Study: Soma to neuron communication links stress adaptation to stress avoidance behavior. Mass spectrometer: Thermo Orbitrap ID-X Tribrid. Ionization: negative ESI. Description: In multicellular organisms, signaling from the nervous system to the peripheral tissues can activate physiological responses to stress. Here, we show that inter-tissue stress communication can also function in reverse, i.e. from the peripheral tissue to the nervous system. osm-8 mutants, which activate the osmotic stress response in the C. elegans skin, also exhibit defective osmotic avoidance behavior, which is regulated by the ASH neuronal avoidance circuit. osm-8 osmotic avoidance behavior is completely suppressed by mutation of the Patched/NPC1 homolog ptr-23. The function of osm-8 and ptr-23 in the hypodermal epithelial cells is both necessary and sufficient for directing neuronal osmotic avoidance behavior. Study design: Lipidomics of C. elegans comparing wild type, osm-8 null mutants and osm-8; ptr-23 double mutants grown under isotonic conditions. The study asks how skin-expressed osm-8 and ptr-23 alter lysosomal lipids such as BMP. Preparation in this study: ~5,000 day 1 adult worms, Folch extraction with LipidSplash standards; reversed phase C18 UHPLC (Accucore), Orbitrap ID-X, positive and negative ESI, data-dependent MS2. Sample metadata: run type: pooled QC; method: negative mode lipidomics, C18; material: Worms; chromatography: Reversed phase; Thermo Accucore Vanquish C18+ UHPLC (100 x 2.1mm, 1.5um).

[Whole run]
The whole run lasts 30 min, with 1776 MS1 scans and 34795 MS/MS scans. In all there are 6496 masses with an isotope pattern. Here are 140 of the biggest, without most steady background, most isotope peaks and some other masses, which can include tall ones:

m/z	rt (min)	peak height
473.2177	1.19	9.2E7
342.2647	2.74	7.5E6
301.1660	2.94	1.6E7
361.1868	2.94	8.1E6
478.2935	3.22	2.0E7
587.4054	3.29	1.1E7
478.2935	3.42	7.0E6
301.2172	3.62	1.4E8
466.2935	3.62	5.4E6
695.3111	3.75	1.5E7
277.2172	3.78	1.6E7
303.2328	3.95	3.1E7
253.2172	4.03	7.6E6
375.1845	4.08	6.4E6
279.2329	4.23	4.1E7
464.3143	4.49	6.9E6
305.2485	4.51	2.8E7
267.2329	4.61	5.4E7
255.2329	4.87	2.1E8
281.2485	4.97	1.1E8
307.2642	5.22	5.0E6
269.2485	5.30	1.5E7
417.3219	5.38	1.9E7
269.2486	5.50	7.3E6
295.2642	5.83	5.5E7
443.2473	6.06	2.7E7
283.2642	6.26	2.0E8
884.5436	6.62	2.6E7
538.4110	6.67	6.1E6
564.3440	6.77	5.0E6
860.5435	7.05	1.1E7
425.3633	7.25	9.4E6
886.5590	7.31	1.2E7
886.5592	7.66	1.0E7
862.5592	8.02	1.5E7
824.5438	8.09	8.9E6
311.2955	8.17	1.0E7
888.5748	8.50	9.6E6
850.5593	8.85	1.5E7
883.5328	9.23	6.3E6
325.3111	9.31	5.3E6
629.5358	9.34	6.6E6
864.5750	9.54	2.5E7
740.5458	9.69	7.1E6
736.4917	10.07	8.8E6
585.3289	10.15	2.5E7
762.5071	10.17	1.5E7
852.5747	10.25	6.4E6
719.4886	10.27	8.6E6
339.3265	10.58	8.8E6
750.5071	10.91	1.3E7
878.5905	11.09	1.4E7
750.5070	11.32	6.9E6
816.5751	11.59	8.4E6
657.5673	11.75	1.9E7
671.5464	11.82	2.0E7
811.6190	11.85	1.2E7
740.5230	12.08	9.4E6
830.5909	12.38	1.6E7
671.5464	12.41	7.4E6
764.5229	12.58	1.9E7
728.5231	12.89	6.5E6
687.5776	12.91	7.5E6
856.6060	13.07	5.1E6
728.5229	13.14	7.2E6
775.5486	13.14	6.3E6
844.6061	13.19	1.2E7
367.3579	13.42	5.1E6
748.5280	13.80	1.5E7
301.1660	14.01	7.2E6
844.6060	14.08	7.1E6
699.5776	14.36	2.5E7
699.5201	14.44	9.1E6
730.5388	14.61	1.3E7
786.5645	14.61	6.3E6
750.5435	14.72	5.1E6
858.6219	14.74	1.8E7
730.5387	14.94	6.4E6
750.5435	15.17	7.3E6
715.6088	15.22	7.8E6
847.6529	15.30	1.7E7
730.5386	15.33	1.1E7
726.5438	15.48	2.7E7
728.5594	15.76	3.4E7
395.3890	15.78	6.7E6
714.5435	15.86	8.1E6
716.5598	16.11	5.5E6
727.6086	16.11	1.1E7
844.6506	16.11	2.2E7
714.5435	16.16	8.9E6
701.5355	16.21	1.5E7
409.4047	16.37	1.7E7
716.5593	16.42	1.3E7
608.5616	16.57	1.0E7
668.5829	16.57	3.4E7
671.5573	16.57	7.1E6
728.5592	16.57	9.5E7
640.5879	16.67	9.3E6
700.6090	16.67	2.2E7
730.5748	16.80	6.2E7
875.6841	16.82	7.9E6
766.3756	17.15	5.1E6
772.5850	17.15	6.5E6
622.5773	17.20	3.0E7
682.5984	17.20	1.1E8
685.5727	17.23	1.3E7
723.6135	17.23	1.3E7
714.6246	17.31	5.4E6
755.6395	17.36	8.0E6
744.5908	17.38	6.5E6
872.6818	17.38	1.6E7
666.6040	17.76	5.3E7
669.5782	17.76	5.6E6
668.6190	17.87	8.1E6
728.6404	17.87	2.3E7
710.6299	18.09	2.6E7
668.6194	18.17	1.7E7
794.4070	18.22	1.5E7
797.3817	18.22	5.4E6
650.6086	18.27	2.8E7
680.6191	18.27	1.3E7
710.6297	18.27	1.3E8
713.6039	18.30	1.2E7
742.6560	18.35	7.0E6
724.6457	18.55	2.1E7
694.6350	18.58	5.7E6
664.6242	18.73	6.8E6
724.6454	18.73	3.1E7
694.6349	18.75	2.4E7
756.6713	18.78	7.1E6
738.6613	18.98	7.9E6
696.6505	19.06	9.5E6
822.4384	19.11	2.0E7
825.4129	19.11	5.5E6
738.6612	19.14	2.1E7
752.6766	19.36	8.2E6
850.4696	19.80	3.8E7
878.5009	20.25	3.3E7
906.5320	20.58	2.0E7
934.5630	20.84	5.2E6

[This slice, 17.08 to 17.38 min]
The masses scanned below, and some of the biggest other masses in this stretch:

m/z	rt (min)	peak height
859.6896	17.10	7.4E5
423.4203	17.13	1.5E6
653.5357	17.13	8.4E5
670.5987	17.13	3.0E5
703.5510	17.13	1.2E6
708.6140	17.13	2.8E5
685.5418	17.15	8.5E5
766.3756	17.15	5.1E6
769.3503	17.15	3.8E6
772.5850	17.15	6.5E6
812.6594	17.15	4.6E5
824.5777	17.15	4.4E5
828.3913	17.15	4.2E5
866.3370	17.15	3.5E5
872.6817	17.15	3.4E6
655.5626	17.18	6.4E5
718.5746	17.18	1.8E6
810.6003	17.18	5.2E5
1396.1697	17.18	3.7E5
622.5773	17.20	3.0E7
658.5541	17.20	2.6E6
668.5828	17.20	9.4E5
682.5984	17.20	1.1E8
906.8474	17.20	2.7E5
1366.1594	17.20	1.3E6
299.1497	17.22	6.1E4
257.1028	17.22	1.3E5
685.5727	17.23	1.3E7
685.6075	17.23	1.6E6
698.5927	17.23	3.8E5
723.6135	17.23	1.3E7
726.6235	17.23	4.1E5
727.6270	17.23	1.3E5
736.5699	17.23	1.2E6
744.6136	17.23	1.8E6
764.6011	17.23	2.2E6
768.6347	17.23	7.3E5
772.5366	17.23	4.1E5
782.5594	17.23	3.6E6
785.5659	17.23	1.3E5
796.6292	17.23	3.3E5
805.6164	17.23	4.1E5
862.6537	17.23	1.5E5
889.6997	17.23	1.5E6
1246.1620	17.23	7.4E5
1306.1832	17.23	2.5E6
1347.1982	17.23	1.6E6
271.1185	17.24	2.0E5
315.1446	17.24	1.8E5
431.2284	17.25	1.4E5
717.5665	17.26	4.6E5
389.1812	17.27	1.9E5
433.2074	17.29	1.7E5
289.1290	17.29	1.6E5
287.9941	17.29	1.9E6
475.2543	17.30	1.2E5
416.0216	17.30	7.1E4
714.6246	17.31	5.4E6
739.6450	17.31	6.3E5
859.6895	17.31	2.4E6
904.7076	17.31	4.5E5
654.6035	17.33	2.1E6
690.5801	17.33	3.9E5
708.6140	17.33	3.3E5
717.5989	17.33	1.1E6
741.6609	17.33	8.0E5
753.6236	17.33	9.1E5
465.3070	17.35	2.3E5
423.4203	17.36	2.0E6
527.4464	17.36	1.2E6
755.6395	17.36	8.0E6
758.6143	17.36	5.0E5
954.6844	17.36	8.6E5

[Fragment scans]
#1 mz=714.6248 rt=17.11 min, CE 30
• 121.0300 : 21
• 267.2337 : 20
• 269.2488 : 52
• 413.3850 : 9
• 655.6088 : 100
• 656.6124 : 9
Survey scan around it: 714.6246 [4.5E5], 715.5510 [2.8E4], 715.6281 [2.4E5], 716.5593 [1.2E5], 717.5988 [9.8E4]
Ion formula C42H84NO7-; adduct and structure open. This scan alone may not settle the call.

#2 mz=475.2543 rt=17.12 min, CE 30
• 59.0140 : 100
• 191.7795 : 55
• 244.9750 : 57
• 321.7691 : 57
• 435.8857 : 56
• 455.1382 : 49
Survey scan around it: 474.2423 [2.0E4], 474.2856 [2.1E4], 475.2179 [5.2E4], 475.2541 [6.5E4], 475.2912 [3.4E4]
Tentative composition C23H39O10-. This scan alone may not settle the call. Some main peaks are unassigned, so the spectrum may be mixed. The spectrum may be mixed.

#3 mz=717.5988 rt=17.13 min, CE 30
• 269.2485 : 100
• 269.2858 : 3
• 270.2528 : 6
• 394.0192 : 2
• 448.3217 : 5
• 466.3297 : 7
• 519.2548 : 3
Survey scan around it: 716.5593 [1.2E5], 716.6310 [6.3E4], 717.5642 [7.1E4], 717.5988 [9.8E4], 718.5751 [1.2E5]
Elutes with scan 1, and together they fit one molecule, C40H81NO5, as [M+CH3COO]- there and [M+NO3]- here. From this scan alone: Candidate ion formulas, none certain: C40H81N2O8-, score 0.48.

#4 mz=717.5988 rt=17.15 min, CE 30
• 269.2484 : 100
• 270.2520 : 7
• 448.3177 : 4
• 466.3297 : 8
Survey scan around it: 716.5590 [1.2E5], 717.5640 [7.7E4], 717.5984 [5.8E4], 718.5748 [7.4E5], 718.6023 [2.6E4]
Appears at about the same time as scan 1, and the two masses fit one molecule, C40H81NO5, as [M+CH3COO]- there and [M+NO3]- here. Going by this scan only: Candidate ion formulas, none certain: C40H81N2O8-, score 0.44. The spectrum may be mixed.

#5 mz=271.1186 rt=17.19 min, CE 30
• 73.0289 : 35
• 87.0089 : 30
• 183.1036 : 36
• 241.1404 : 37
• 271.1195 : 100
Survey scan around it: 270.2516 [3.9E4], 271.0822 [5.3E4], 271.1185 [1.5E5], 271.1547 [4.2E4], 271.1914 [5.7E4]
Ion formula C13H19O6-; adduct and structure open. This scan alone may not settle the call.

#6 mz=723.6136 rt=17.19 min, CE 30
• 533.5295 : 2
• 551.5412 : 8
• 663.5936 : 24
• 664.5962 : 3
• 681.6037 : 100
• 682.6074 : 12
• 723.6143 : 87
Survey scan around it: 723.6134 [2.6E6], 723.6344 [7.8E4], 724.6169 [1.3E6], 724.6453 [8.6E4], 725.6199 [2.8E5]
Fragments: 681.6037 C42H81O6-, 663.5936 C42H79O5-, 551.5412 C36H71O3-. Ion formula C44H83O7-; adduct and structure open.

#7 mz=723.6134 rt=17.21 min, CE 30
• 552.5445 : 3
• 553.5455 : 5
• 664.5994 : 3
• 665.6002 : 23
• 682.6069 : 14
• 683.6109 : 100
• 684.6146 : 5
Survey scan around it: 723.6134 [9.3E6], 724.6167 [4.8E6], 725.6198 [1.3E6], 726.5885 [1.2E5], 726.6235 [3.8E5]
Ion formula C44H83O7-; adduct and structure open. This scan alone may not settle the call. Some main peaks are unassigned, so the spectrum may be mixed.

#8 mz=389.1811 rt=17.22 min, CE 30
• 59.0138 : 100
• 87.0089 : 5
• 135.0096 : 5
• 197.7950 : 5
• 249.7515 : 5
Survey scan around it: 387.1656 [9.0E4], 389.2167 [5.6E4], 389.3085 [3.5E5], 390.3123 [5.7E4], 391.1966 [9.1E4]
Fragments: 87.0089 C3H3O3-, 59.0138 C2H3O2-. C18H29O9-; most likely C18H30O9 as [M-H]-. No structure assigned.

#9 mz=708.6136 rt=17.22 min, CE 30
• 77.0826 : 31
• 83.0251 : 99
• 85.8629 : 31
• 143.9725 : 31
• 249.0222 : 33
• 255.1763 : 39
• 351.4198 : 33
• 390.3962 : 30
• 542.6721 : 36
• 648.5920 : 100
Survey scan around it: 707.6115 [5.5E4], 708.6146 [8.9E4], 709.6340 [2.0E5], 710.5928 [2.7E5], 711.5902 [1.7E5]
Peaks explained: 648.5920 C41H78NO4-, 255.1763 C18H23O-. Tentatively the lipid Cer 41:2;O3 (C41H79NO4, [M+CH3COO]-). Some main peaks are unassigned, so the spectrum may be mixed.

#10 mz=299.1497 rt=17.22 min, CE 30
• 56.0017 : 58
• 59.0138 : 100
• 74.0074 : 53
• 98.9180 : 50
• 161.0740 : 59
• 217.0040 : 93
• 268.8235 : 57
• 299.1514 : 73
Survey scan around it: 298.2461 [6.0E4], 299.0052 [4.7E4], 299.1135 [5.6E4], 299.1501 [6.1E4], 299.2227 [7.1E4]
Tentative composition C15H23O6-. This scan alone may not settle the call. The spectrum may be mixed.

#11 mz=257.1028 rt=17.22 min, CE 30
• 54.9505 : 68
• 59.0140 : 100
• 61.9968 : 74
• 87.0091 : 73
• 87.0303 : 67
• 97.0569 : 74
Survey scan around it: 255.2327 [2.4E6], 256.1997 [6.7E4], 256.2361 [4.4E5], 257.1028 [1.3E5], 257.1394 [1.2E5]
Tentative composition C12H17O6-. This scan alone may not settle the call.

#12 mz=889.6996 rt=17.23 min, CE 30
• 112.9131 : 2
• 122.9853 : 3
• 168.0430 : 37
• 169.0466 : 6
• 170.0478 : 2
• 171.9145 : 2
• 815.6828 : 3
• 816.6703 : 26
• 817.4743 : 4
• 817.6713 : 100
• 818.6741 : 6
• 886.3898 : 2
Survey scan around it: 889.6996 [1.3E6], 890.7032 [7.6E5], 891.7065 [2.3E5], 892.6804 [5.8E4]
Probably SM 42:1;O3, C47H95N2O7P, as [M+CH3COO]-. This scan alone may not settle the call.

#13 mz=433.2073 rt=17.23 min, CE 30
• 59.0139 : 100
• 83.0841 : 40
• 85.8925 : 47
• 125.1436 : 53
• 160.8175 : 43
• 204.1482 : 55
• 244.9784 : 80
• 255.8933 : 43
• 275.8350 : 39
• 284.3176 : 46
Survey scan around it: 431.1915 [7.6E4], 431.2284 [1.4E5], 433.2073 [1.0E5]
Tentative composition C20H33O10-. This scan alone may not settle the call. Some main peaks are unassigned, so the spectrum may be mixed.

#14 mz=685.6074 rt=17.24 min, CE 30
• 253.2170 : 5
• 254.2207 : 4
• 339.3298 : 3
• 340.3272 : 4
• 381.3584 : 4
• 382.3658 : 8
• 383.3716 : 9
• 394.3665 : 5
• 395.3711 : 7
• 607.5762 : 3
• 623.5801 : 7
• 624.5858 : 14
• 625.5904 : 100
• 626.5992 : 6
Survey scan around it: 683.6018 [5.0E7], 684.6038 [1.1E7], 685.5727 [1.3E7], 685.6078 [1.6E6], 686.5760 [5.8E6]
Candidate ion formulas, none certain: C40H81N2O6-, score 0.13. The spectrum may be mixed.

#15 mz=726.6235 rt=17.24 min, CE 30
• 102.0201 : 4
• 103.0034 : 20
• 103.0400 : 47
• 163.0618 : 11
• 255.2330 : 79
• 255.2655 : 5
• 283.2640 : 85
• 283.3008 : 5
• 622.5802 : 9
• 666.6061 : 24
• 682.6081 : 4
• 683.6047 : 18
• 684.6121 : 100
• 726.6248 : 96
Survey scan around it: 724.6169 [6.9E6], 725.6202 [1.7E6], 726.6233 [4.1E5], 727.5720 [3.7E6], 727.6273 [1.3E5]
Unassigned.

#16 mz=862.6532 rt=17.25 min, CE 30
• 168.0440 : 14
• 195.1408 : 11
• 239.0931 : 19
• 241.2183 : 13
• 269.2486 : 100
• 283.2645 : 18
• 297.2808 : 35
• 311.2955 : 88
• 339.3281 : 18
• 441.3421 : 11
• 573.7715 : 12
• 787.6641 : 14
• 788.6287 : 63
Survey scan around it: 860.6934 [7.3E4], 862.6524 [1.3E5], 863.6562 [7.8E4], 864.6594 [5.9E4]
Assigned product ions: 311.2955 C20H39O2-, 297.2808 C19H37O2-, 283.2645 C18H35O2-, 269.2486 C17H33O2-, 239.0931 C12H15O5-, 168.0440 C4H11NO4P-. C47H93NO10P-; most likely C45H90NO8P as [M+CH3COO]-. No structure assigned. Likely class: Glycerophospholipids.

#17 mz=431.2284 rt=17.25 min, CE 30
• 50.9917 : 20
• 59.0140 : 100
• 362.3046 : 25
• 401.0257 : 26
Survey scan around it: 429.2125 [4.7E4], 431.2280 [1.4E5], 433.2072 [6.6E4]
Ion formula C21H35O9-; adduct and structure open. This scan alone may not settle the call.

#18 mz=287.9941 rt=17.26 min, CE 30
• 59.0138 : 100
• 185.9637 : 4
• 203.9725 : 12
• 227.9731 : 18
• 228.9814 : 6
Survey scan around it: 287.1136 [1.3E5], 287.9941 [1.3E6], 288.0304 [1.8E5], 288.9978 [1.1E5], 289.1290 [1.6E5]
Candidate ion formulas, none certain: C8H8N3O5P2-, score 0.71. The first would be C8H9N3O5P2 as [M-H]-. Losses from the precursor: C2H4O2 to 227.9731.

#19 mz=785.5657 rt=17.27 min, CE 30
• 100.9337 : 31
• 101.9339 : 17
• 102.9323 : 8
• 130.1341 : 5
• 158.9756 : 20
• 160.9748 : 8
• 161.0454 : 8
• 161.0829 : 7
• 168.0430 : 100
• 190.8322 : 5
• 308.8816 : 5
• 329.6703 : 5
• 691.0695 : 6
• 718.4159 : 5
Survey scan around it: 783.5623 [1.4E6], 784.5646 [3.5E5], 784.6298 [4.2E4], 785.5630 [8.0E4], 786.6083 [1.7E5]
Unassigned.

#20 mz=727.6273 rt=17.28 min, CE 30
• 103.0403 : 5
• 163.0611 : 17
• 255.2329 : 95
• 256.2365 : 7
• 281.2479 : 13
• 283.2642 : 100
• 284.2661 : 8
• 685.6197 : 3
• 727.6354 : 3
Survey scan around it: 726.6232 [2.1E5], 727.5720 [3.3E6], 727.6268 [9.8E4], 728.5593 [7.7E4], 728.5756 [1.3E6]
Candidate ion formulas, none certain: C44H87O5S-, score 0.19. The spectrum may be mixed.

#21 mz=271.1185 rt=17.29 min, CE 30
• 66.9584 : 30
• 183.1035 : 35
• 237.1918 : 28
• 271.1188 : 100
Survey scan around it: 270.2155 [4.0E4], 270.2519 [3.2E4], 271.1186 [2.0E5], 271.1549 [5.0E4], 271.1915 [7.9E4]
Tentative composition C13H19O6-.

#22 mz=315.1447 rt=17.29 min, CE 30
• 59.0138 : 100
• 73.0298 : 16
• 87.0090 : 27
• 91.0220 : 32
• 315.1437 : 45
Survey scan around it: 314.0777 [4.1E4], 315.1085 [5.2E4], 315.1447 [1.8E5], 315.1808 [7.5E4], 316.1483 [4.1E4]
Ion formula C15H23O7-; adduct and structure open. This scan alone may not settle the call.

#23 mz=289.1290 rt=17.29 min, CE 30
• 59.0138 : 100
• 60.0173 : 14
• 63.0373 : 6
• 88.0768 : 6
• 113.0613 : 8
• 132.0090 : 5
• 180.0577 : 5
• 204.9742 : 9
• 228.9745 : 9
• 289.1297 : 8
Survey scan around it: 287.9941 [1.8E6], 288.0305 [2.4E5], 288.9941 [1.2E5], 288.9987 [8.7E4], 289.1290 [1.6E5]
Tentative composition C13H21O7-. This scan alone may not settle the call. The spectrum may be mixed.

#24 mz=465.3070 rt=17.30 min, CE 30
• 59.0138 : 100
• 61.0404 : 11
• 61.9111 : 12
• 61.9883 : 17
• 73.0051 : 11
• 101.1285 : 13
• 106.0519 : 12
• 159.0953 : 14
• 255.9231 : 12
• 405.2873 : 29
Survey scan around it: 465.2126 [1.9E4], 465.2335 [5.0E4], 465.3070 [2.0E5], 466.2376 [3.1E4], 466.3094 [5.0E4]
Candidate ion formulas, none certain: C24H41N4O5-, score 0.14. Losses from the precursor: C2H4O2 to 405.2873.

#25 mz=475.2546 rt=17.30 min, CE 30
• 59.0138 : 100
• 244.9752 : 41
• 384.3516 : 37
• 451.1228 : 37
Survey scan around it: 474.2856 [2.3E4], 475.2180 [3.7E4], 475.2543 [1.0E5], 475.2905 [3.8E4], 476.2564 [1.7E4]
Tentative composition C23H39O10-. This scan alone may not settle the call.

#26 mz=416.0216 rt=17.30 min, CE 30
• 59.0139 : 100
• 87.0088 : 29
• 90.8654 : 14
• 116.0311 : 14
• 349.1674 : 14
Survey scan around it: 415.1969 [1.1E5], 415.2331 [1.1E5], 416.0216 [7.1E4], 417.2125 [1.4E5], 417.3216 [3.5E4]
Candidate ion formulas, none certain: C13H10N3O13-, score 0.14. The spectrum may be mixed.

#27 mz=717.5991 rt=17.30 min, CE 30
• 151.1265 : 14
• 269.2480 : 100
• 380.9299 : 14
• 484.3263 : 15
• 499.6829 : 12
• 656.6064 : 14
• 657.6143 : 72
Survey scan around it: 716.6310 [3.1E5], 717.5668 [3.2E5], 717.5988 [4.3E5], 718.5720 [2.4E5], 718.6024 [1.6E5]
Appears at about the same time as scan 1, and together they fit one molecule, C40H81NO5, as [M+CH3COO]- there and [M+NO3]- here. Going by this scan only: Candidate ion formulas, none certain: C40H81N2O8-, score 0.62.

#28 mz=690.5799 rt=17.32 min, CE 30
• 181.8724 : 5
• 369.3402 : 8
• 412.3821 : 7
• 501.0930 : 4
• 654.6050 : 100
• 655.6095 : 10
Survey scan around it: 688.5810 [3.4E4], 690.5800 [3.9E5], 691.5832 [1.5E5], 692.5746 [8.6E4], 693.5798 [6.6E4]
This mass peaks at the same time as that of scan 1, and the two masses fit one molecule, C40H81NO5, as [M+CH3COO]- there and [M+Cl]- here. [M+Cl]- of Cer 40:0;O4, C40H81NO5.

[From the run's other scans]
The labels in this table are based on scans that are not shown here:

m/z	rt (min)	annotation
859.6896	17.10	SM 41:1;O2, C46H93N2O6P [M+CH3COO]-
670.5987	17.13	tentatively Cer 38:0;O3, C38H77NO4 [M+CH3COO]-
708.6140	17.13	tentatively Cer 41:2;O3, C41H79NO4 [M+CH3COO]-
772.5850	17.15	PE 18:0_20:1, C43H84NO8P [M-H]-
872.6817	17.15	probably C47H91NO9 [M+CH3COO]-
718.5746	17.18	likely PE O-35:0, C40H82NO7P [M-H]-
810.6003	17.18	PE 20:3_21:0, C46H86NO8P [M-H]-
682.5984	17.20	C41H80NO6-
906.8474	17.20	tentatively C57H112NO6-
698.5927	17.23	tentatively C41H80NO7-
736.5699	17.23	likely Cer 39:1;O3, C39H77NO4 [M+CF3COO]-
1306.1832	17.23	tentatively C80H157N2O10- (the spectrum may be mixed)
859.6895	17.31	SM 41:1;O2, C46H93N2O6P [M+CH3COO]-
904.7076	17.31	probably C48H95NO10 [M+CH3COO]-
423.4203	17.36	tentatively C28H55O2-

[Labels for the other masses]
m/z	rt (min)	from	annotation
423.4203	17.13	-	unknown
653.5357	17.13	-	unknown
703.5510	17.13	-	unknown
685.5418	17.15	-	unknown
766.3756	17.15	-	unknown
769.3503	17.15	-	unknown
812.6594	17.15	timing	probably [M-H]- of the molecule that gives 872.6817 (C47H91NO9)
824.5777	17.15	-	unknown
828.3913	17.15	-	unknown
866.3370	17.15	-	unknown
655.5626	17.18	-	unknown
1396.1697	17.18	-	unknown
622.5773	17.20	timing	probably [M-H]- of the molecule that gives 736.5699 (likely Cer 39:1;O3)
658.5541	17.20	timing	probably [M+Cl]- of the molecule that gives 736.5699 (likely Cer 39:1;O3)
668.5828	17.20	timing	probably [M+HCOO]- of the molecule that gives 736.5699 (likely Cer 39:1;O3)
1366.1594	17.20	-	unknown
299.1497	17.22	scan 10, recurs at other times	tentatively C15H23O6- (the spectrum may be mixed) (perhaps background, or a peak's tail)
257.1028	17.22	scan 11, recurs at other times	tentatively C12H17O6- (perhaps background, or a peak's tail)
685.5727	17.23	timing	probably [M+NO3]- of the molecule that gives 736.5699 (likely Cer 39:1;O3)
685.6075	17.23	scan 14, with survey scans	probably an isotope peak of 682.5984
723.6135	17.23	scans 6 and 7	C44H83O7-
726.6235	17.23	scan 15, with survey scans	probably an isotope peak of 723.6135
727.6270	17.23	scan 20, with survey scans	probably an isotope peak of 723.6135
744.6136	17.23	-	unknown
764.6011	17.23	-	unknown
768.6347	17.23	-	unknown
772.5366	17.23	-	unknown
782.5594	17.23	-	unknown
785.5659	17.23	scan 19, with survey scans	probably an isotope peak of 782.5594
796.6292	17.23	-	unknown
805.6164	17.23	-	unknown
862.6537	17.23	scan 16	probably C45H90NO8P [M+CH3COO]-
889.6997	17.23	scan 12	likely SM 42:1;O3, C47H95N2O7P [M+CH3COO]-
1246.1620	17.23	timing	probably [2M-H]- of the molecule that gives 736.5699 (likely Cer 39:1;O3)
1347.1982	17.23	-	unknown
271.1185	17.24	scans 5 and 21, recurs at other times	probably C13H19O6- (perhaps background, or a peak's tail)
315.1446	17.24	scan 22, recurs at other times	probably C15H23O7- (perhaps background, or a peak's tail)
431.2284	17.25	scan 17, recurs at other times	probably C21H35O9- (perhaps background, or a peak's tail)
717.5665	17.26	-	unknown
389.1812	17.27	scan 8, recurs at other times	probably C18H30O9 [M-H]- (perhaps background, or a peak's tail)
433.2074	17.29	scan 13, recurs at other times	tentatively C20H33O10- (the spectrum may be mixed) (perhaps background, or a peak's tail)
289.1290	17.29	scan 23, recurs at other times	tentatively C13H21O7- (the spectrum may be mixed) (perhaps background, or a peak's tail)
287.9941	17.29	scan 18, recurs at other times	unknown (perhaps background, or a peak's tail)
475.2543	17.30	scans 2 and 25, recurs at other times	tentatively C23H39O10- (the spectrum may be mixed) (perhaps background, or a peak's tail)
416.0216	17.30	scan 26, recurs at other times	unknown (perhaps background, or a peak's tail)
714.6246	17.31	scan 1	probably C42H84NO7-
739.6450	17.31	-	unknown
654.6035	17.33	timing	probably [M-H]- of the molecule that gives 690.5801 (Cer 40:0;O4)
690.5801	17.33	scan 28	Cer 40:0;O4, C40H81NO5 [M+Cl]-
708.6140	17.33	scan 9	tentatively Cer 41:2;O3, C41H79NO4 [M+CH3COO]- (the spectrum may be mixed)
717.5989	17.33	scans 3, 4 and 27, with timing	probably [M+NO3]- of the molecule that gives 690.5801 (Cer 40:0;O4)
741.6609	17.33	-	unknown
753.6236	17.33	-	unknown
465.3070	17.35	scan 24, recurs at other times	unknown (perhaps background, or a peak's tail)
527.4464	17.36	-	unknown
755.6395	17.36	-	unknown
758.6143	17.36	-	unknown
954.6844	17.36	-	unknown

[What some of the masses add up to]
- At 17.15 min, 2 masses probably come from one molecule, C47H91NO9: 872.6817 [M+CH3COO]- and 812.6594 [M-H]-.
- At 17.23 min, 6 masses probably come from one molecule, likely Cer 39:1;O3 (C39H77NO4): 736.5699 [M+CF3COO]-, 622.5773 [M-H]-, 668.5828 [M+HCOO]-, 658.5541 [M+Cl]-, 685.5727 [M+NO3]- and 1246.1620 [2M-H]-.
- At 17.33 min, 3 masses probably come from one molecule, Cer 40:0;O4 (C40H81NO5): 690.5801 [M+Cl]-, 654.6035 [M-H]- and 717.5989 [M+NO3]-.